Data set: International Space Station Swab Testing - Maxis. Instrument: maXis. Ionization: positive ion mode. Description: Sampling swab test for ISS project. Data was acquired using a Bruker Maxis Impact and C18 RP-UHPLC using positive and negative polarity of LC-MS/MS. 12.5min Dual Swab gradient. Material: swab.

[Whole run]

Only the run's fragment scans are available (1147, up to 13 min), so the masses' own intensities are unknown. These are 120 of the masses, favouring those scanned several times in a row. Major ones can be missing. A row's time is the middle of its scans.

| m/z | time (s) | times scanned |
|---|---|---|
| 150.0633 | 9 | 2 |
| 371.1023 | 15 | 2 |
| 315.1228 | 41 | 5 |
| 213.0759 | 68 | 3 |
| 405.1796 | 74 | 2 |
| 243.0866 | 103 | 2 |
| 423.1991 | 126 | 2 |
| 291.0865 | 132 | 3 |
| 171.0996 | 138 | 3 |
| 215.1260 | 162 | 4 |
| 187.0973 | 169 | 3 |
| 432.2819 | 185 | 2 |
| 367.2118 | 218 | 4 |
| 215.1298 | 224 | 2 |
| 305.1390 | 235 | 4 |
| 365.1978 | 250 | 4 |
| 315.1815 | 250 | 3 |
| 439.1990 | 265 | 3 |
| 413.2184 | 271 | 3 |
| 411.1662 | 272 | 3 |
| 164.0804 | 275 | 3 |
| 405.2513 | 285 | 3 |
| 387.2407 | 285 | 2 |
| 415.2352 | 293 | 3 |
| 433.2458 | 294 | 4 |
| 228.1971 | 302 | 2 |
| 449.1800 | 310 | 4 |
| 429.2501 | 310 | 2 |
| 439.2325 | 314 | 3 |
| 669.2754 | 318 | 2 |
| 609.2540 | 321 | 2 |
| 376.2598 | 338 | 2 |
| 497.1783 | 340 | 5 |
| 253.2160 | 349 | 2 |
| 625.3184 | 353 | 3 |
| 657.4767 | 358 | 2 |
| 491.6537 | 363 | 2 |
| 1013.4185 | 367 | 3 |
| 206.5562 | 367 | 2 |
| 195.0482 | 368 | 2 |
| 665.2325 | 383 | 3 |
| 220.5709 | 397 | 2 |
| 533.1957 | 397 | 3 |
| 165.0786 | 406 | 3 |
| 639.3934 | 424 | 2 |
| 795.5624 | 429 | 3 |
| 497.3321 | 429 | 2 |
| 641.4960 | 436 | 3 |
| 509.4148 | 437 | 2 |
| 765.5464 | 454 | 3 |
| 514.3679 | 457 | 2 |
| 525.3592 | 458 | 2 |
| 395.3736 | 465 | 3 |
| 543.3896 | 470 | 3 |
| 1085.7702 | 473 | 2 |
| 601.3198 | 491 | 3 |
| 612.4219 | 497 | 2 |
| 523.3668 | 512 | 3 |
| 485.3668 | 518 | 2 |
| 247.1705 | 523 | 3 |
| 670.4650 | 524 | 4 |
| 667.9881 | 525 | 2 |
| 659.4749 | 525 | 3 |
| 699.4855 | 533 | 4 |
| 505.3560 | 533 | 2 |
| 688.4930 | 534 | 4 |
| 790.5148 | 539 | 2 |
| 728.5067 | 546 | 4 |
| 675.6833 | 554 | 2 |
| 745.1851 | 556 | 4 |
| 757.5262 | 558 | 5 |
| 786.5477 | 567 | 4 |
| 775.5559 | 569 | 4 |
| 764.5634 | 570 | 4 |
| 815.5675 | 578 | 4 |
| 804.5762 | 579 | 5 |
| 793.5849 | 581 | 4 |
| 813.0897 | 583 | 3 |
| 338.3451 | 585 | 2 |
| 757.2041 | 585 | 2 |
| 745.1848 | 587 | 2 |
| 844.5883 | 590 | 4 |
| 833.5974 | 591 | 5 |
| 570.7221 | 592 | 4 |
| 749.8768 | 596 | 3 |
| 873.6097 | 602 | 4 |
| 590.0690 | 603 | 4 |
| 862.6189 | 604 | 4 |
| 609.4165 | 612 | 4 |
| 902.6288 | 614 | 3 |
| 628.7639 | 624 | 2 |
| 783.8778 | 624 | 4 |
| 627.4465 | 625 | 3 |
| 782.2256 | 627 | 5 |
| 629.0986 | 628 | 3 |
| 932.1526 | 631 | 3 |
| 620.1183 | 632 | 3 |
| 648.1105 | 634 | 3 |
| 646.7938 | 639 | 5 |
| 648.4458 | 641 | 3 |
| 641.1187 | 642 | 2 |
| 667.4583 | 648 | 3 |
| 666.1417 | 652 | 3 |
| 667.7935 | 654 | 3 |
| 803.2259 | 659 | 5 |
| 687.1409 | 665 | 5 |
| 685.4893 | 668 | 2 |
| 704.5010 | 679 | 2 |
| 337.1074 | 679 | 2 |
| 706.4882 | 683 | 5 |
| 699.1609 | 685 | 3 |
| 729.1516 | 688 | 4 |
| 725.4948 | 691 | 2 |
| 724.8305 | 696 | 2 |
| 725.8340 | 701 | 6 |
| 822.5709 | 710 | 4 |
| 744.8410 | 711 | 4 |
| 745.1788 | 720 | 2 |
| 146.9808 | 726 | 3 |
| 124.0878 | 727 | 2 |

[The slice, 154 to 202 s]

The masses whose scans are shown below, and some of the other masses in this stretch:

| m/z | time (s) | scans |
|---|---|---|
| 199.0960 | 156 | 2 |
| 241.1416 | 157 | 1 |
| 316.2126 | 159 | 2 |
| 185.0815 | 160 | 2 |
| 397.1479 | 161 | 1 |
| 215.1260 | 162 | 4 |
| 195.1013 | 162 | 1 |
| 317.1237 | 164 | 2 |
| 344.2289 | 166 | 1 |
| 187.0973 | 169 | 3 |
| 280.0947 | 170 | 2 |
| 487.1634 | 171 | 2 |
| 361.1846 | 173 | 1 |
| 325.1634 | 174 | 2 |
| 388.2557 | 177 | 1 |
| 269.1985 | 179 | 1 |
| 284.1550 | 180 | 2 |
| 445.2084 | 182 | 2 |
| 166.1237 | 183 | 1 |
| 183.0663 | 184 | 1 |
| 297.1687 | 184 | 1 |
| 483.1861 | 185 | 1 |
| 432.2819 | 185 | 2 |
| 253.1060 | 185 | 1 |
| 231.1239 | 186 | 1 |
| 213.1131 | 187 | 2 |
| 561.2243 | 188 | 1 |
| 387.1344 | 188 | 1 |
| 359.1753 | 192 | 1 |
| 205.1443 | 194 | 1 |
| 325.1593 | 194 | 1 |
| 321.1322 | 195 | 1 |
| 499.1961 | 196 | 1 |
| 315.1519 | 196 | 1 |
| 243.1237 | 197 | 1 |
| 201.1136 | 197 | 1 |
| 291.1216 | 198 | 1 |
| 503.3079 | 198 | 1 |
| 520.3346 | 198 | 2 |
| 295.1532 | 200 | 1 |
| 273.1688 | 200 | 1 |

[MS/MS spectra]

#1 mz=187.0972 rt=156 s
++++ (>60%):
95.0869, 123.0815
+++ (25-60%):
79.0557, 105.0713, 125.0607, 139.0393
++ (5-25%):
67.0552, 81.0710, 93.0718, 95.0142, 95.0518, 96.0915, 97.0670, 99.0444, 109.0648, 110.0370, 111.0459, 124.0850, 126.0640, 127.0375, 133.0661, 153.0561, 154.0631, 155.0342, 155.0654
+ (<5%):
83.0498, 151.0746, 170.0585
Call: Likely formula C9H14O4 ([M+H]+, ion C9H15O4+).
Peak formulas, by exact mass:
  67.0552 C5H7+
  79.0557 C6H7+
  81.0710 C6H9+
  83.0498 C5H7O+
  93.0718 C7H9+ (C2H6O4 lost)
  95.0142 C5H3O2+
  95.0869 C7H11+ (C2H4O4 lost)
  97.0670 C6H9O+ (C3H6O3 lost)
  99.0444 C5H7O2+ (C4H8O2 lost)
  105.0713 C8H9+
  109.0648 C7H9O+ (C2H6O3 lost)
  111.0459 C6H7O2+ (C3H8O2 lost)
  123.0815 C8H11O+ (CH2O2 + H2O lost)
  125.0607 C7H9O2+ (C2H6O2 lost)
  127.0375 C6H7O3+ (C3H8O lost)
  133.0661 C9H9O+ (3 H2O lost)
  139.0393 C7H7O3+
  151.0746 C9H11O2+ (2 H2O lost)
  153.0561 C8H9O3+

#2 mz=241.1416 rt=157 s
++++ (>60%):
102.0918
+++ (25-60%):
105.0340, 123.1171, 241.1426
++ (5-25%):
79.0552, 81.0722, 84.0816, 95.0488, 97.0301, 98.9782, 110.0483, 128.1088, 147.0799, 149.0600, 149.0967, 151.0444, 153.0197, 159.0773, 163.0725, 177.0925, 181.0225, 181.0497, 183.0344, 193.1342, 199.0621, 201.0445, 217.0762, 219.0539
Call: Small ions: 84.0816 C5H10N+, 79.0552 C6H7+.

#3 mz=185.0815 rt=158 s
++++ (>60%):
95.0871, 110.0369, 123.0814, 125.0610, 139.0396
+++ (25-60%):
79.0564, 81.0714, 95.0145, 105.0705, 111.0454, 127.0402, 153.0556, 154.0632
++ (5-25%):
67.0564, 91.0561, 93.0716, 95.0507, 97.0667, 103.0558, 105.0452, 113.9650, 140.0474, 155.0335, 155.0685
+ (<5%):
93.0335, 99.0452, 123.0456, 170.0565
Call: Likely formula C9H12O4 ([M+H]+, ion C9H13O4+).
Peak formulas, by exact mass:
  79.0564 C6H7+
  81.0714 C6H9+
  91.0561 C7H7+ (C2H6O4 lost)
  93.0335 C6H5O+ (C3H8O3 lost)
  93.0716 C7H9+ (C2H4O4 lost)
  95.0145 C5H3O2+ (C4H10O2 lost)
  95.0507 C6H7O+ (C3H6O3 lost)
  95.0871 C7H11+ (C2H2O4 lost)
  97.0667 C6H9O+ (C3H4O3 lost)
  99.0452 C5H7O2+ (C4H6O2 lost)
  103.0558 C8H7+
  105.0705 C8H9+ (CH4O4 lost)
  111.0454 C6H7O2+ (C3H6O2 lost)
  123.0456 C7H7O2+ (C2H6O2 lost)
  123.0814 C8H11O+ (CH2O3 lost)
  125.0610 C7H9O2+ (C2H4O2 lost)
  127.0402 C6H7O3+ (C3H6O lost)
  139.0396 C7H7O3+ (C2H6O lost)
  153.0556 C8H9O3+ (CH4O lost)
  155.0335 C7H7O4+ (C2H6 lost)
Possible structures for C9H12O4 [M+H]+ (probability):
  3,4,5-Trimethoxyphenol, COc1cc(O)cc(OC)c1OC, p=0.48
  2,3,5-trimethoxyphenol, COc1cc(O)c(OC)c(OC)c1, p=0.08
  2,4,5-trimethoxyphenol, COc1cc(OC)c(OC)cc1O, p=0.07
  2,4,6-Trimethoxyphenol, COc1cc(OC)c(O)c(OC)c1, p=0.07
  none of these, p=0.30

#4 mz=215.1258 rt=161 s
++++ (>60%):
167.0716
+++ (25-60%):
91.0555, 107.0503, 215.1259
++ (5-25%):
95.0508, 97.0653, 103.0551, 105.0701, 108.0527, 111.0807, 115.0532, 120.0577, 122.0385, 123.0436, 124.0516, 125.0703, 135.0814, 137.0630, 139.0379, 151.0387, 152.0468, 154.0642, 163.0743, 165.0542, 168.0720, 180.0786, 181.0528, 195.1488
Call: Formula candidates: C11H19O4+ 0.09.

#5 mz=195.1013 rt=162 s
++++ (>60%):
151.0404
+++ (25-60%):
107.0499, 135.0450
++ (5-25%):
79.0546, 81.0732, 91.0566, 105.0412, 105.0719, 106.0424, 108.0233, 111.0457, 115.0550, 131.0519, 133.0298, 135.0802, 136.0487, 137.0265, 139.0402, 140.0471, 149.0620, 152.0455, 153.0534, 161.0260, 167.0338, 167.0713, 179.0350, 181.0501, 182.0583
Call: Ion formula C11H15O3+; adduct and structure open.
Peak formulas, by exact mass:
  79.0546 C6H7+
  105.0719 C8H9+ (C3H6O3 lost)
  107.0499 C7H7O+ (C4H8O2 lost)
  111.0457 C6H7O2+ (C5H8O lost)
  115.0550 C9H7+
  133.0298 C8H5O2+
  135.0450 C8H7O2+ (C3H8O lost)
  135.0802 C9H11O+ (C2H4O2 lost)
  139.0402 C7H7O3+ (C4H8 lost)
  149.0620 C9H9O2+ (C2H6O lost)
  151.0404 C8H7O3+ (C3H8 lost)
  153.0534 C8H9O3+ (C3H6 lost)
  167.0713 C9H11O3+ (C2H4 lost)

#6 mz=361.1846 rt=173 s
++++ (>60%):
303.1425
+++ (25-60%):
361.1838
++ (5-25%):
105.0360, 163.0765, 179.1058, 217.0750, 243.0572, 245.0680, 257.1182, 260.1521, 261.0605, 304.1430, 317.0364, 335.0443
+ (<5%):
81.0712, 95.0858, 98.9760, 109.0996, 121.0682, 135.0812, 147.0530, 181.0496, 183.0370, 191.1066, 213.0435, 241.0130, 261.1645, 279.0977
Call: Likely Torbafylline, CCOCn1cnc2c1c(=O)n(CCCCC(C)(C)O)c(=O)n2C (C16H26N4O4, [M+Na]+).
Peak formulas, by exact mass:
  95.0858 C7H11+
  135.0812 C9H11O+
  163.0765 C10H11O2+
  183.0370 C5H8N2NaO4+
  245.0680 C9H10N4NaO3+
  257.1182 C14H18NaO3+
  261.0605 C9H10N4NaO4+
  303.1425 C13H20N4NaO3+ (C3H6O lost)
  361.1838 precursor
Possible structures for C16H26N4O4 [M+Na]+ (probability):
  Torbafylline, CCOCn1cnc2c1c(=O)n(CCCCC(C)(C)O)c(=O)n2C, p=0.85
  none of these, p=0.15

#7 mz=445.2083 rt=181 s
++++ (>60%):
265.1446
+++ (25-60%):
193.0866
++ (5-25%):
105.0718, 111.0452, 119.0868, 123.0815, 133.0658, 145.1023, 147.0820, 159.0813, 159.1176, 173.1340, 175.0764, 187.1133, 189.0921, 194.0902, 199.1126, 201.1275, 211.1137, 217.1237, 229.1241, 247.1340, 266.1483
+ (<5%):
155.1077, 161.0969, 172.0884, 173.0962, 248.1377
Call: C21H32O10, [M+H]+, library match (level 2). SMILES CC(C=CC1(O)C2(C)COC1(C)CC(OC1OC(CO)C(O)C(O)C1O)C2)=CC(=O)O Regioisomers cannot be ruled out by MS2.
Peak formulas, by exact mass:
  105.0718 C8H9+
  111.0452 C6H7O2+
  119.0868 C9H11+
  123.0815 C8H11O+
  133.0658 C9H9O+
  145.1023 C11H13+
  147.0820 C10H11O+
  159.0813 C11H11O+
  159.1176 C12H15+
  161.0969 C11H13O+
  173.0962 C12H13O+
  173.1340 C13H17+
  175.0764 C11H11O2+
  187.1133 C13H15O+
  189.0921 C12H13O2+
  193.0866 C11H13O3+
  199.1126 C14H15O+
  201.1275 C14H17O+
  211.1137 C15H15O+
  217.1237 C14H17O2+
  229.1241 C15H17O2+
  247.1340 C15H19O3+
  265.1446 C15H21O4+

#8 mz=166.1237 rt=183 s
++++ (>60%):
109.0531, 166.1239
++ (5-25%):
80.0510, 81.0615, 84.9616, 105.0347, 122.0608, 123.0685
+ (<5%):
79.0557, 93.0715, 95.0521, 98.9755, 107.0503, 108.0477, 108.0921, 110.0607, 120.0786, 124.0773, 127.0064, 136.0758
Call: Ion formula C10H16NO+; adduct and structure open.
Peak formulas, by exact mass:
  80.0510 C5H6N+ (C5H10O lost)
  122.0608 C7H8NO+ (C3H8 lost)
  166.1239 precursor

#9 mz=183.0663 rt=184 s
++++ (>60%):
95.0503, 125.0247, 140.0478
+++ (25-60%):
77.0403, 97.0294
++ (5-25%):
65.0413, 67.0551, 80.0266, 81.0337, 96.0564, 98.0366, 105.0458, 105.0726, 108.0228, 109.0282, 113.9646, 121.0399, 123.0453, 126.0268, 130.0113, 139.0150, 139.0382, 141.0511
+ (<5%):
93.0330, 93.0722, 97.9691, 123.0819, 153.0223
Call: Level 3: C9H10O4 | [M+H]+ | Syringaldehyde or isomer | COc1cc(C=O)cc(OC)c1O The spectrum does not separate it from Methyl vanillate (COC(=O)c1ccc(O)c(OC)c1).
Peak formulas, by exact mass:
  67.0551 C5H7+
  77.0403 C6H5+
  81.0337 C5H5O+
  93.0330 C6H5O+ (C3H6O3 lost)
  95.0503 C6H7O+ (C3H4O3 lost)
  97.0294 C5H5O2+ (C4H6O2 lost)
  123.0453 C7H7O2+ (C2H4O2 lost)
  125.0247 C6H5O3+ (C3H6O lost)
  139.0382 C7H7O3+ (C2H4O lost)

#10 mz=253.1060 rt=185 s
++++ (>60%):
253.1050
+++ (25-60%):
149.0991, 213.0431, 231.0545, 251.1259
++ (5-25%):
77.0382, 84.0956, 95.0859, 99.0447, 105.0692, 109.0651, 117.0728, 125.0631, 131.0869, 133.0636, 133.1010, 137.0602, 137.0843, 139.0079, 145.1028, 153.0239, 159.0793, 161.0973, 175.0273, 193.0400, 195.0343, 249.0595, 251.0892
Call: Not annotated.

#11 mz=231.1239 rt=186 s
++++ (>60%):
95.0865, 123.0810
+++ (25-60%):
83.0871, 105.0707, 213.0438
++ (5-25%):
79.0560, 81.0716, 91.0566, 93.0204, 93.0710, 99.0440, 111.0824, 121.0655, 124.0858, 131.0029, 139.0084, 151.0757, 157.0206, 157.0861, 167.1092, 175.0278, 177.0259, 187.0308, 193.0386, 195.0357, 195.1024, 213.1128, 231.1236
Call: Ion formula probably C11H19O5+. Another ion of the same compound would help confirm this.
Peak formulas, by exact mass:
  79.0560 C6H7+
  81.0716 C6H9+
  83.0871 C6H11+
  93.0204 C2H5O4+
  93.0710 C7H9+
  95.0865 C7H11+
  99.0440 C5H7O2+
  105.0707 C8H9+
  111.0824 C7H11O+
  121.0655 C8H9O+
  123.0810 C8H11O+
  151.0757 C9H11O2+
  157.0861 C8H13O3+ (C3H6O2 lost)
  167.1092 C10H15O2+ (CH2O2 + H2O lost)
  195.1024 C11H15O3+ (2 H2O lost)
  213.1128 C11H17O4+ (H2O lost)
  231.1236 precursor

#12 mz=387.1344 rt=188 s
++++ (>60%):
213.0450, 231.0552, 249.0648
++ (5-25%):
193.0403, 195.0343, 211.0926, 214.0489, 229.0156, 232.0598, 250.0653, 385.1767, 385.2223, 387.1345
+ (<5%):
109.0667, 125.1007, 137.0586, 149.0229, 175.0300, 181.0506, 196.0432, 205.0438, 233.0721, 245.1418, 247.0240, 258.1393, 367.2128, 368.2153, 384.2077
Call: Formula candidates: C23H19N2O4+ 0.16.

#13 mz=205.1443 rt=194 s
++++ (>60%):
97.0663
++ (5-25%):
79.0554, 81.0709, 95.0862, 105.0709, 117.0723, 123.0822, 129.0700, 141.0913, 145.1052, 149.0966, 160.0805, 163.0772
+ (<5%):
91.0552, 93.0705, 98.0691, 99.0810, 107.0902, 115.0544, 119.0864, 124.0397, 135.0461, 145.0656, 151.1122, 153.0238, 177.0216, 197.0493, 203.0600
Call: Likely formula C10H20O4 ([M+H]+, ion C10H21O4+).
Peak formulas, by exact mass:
  79.0554 C6H7+
  81.0709 C6H9+
  91.0552 C7H7+
  93.0705 C7H9+
  95.0862 C7H11+
  97.0663 C6H9O+
  99.0810 C6H11O+
  105.0709 C8H9+
  119.0864 C9H11+
  123.0822 C8H11O+
  141.0913 C8H13O2+
  151.1122 C10H15O+ (3 H2O lost)

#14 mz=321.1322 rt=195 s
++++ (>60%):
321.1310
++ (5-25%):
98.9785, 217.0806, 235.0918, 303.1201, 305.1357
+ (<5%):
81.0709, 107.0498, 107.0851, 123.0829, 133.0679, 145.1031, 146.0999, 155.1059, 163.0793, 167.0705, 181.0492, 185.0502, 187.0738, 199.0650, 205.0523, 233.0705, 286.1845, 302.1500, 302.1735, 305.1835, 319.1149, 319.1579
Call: Mass differences fit H2O to 303.1201, C6H8O6 to 145.1031. Small ions: 81.0709 C6H9+.

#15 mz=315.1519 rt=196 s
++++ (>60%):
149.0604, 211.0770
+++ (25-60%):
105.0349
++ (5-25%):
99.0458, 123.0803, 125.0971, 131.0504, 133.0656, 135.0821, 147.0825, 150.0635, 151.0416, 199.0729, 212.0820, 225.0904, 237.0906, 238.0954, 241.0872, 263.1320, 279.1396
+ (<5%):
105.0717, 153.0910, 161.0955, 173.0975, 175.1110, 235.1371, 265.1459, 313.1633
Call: Formula candidates: C19H24O2P+ 0.51. If right, neutral C19H23O2P, [M+H]+.

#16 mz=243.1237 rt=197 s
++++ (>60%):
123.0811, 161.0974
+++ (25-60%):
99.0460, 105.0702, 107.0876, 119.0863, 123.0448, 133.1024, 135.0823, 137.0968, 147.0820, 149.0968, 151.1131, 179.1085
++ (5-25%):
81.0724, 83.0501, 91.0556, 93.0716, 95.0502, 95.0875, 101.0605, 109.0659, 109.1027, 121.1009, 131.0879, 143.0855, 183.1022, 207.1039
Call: Ion formula probably C12H19O5+.
Peak formulas, by exact mass:
  83.0501 C5H7O+
  91.0556 C7H7+
  93.0716 C7H9+
  95.0502 C6H7O+
  95.0875 C7H11+
  99.0460 C5H7O2+
  101.0605 C5H9O2+
  105.0702 C8H9+
  107.0876 C8H11+
  109.0659 C7H9O+
  109.1027 C8H13+
  119.0863 C9H11+
  121.1009 C9H13+
  123.0448 C7H7O2+
  123.0811 C8H11O+
  131.0879 C10H11+
  133.1024 C10H13+
  135.0823 C9H11O+
  137.0968 C9H13O+
  143.0855 C11H11+
  147.0820 C10H11O+
  149.0968 C10H13O+ (C2H6O4 lost)
  151.1131 C10H15O+ (C2H4O4 lost)
  161.0974 C11H13O+
  179.1085 C11H15O2+ (CH2O2 + H2O lost)
  183.1022 C10H15O3+ (C2H4O2 lost)
  207.1039 C12H15O3+ (2 H2O lost)

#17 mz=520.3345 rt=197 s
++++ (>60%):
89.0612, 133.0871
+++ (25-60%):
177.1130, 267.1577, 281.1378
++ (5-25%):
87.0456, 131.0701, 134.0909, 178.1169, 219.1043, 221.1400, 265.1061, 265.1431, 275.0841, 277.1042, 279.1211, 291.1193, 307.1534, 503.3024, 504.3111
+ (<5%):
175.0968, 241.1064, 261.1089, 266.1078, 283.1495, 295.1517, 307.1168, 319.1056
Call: Best structure, with high confidence: undecaethylene glycol, OCCOCCOCCOCCOCCOCCOCCOCCOCCOCCOCCO (C22H46O12, [M+NH4]+).
Peak formulas, by exact mass:
  87.0456 C4H7O2+
  89.0612 C4H9O2+ (piece *CCOCCO)
  131.0701 C6H11O3+
  133.0871 C6H13O3+ (piece *CCOCCOCCO)
  177.1130 C8H17O4+ (piece *CCOCCOCCOCCO)
  221.1400 C10H21O5+ (piece *CCOCCOCCOCCOCCO)
  241.1064 C12H17O5+
  265.1061 C14H17O5+
  265.1431 C15H21O4+
  267.1577 C15H23O4+
  281.1378 C15H21O5+
  503.3024 C22H47O12+ (NH3 lost)
Possible structures for C22H46O12 [M+NH4]+ (probability):
  undecaethylene glycol, OCCOCCOCCOCCOCCOCCOCCOCCOCCOCCOCCO, p=0.90
  none of these, p=0.10

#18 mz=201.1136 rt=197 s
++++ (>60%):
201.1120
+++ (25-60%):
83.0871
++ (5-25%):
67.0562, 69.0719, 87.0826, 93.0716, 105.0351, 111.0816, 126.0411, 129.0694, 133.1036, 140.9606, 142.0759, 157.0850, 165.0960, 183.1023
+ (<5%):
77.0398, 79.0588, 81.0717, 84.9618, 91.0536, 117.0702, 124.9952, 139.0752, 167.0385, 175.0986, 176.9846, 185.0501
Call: Ion formula probably C10H17O4+.
Peak formulas, by exact mass:
  67.0562 C5H7+
  69.0719 C5H9+
  77.0398 C6H5+
  81.0717 C6H9+
  83.0871 C6H11+
  87.0826 C5H11O+
  91.0536 C7H7+
  93.0716 C7H9+
  105.0351 C7H5O+
  111.0816 C7H11O+ (C3H6O3 lost)
  117.0702 C9H9+
  129.0694 C10H9+
  139.0752 C8H11O2+ (C2H6O2 lost)
  157.0850 C8H13O3+ (C2H4O lost)
  175.0986 C8H15O4+ (C2H2 lost)
  183.1023 C10H15O3+ (H2O lost)
  201.1120 precursor

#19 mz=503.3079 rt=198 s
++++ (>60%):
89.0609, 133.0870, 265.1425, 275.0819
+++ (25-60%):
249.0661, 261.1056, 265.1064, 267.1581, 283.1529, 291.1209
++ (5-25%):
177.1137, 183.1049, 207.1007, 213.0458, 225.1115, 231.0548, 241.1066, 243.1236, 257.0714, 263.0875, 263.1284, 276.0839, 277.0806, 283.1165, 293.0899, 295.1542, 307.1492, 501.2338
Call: Appears at about the same time as scan 17, and the two masses fit one molecule, C22H46O12, as [M+NH4]+ there and [M+H]+ here. Likely undecaethylene glycol, OCCOCCOCCOCCOCCOCCOCCOCCOCCOCCOCCO (C22H46O12, [M+H]+).
Peak formulas, by exact mass:
  89.0609 C4H9O2+ (piece *CCOCCO)
  133.0870 C6H13O3+ (piece *CCOCCOCCO)
  177.1137 C8H17O4+ (piece *CCOCCOCCOCCO)
  207.1007 C12H15O3+
  225.1115 C12H17O4+
  241.1066 C12H17O5+
  243.1236 C12H19O5+
  263.1284 C15H19O4+
  265.1064 C14H17O5+
  265.1425 C15H21O4+
  267.1581 C15H23O4+
  277.0806 C7H17O11+
Possible structures for C22H46O12 [M+H]+ (probability):
  undecaethylene glycol, OCCOCCOCCOCCOCCOCCOCCOCCOCCOCCOCCO, p=0.84
  none of these, p=0.16

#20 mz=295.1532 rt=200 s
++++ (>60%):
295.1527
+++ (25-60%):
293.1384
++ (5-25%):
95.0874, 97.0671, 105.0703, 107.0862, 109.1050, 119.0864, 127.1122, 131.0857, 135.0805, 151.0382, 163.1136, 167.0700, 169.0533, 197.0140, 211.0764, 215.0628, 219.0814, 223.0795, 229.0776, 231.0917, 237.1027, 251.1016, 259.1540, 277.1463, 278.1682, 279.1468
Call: Ion formula probably C16H23O5+. This scan alone may not settle the call.

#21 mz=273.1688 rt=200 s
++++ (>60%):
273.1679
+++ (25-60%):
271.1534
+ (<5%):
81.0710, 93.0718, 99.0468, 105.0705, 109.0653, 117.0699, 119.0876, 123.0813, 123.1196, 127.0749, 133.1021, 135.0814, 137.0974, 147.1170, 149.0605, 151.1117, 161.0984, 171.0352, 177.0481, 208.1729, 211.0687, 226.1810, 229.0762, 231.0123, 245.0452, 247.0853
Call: Small ions: 93.0718 C7H9+, 81.0710 C6H9+. Formula candidates: C14H25O5+ 0.33.

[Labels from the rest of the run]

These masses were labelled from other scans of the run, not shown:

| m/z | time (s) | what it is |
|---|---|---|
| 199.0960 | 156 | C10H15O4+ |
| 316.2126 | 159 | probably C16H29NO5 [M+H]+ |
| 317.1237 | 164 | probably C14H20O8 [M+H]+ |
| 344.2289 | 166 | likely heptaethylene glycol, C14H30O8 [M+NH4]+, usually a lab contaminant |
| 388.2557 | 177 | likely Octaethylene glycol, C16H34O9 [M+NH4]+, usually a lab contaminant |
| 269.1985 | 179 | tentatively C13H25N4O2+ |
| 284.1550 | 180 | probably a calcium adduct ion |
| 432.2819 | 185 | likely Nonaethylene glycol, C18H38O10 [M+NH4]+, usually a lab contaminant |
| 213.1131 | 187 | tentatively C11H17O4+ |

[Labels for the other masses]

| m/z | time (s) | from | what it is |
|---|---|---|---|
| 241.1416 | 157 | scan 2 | unknown |
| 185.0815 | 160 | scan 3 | probably C9H12O4 [M+H]+ |
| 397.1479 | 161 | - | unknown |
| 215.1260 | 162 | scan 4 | unknown |
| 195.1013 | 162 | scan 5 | C11H15O3+ |
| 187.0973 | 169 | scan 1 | probably C9H14O4 [M+H]+ |
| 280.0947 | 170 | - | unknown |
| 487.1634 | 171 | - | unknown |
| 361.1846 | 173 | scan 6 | likely Torbafylline, C16H26N4O4 [M+Na]+ |
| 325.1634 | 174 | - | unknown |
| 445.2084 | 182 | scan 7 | putatively CC(C=CC1(O)C2(C)COC1(C)CC(OC1OC(CO)C(O)C(O)C1O)C2)=CC(=O)O or an isomer, C21H32O10 [M+H]+ |
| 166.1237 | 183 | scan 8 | C10H16NO+ |
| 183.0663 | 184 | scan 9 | tentatively Syringaldehyde or an isomer, C9H10O4 [M+H]+ |
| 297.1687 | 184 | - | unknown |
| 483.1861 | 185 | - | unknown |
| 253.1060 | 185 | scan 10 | unknown |
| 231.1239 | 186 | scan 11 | tentatively C11H19O5+ |
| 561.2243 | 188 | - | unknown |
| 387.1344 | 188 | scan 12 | unknown |
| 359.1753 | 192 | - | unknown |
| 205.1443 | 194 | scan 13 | probably C10H20O4 [M+H]+ |
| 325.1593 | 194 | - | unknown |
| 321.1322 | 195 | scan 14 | unknown |
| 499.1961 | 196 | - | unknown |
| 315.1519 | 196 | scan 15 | unknown |
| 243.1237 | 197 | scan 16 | tentatively C12H19O5+ |
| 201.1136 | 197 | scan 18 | tentatively C10H17O4+ |
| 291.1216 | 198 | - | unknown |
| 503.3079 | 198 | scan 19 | likely undecaethylene glycol, C22H46O12 [M+H]+, usually a lab contaminant |
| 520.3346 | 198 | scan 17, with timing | probably [M+NH4]+ of the molecule that gives 503.3079 (likely undecaethylene glycol), usually a lab contaminant |
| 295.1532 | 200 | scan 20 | tentatively C16H23O5+ |
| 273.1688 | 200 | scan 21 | unknown |

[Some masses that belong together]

- At 198 s, 2 masses probably come from one molecule, likely undecaethylene glycol (C22H46O12), usually a lab contaminant: 503.3079 [M+H]+ and 520.3346 [M+NH4]+.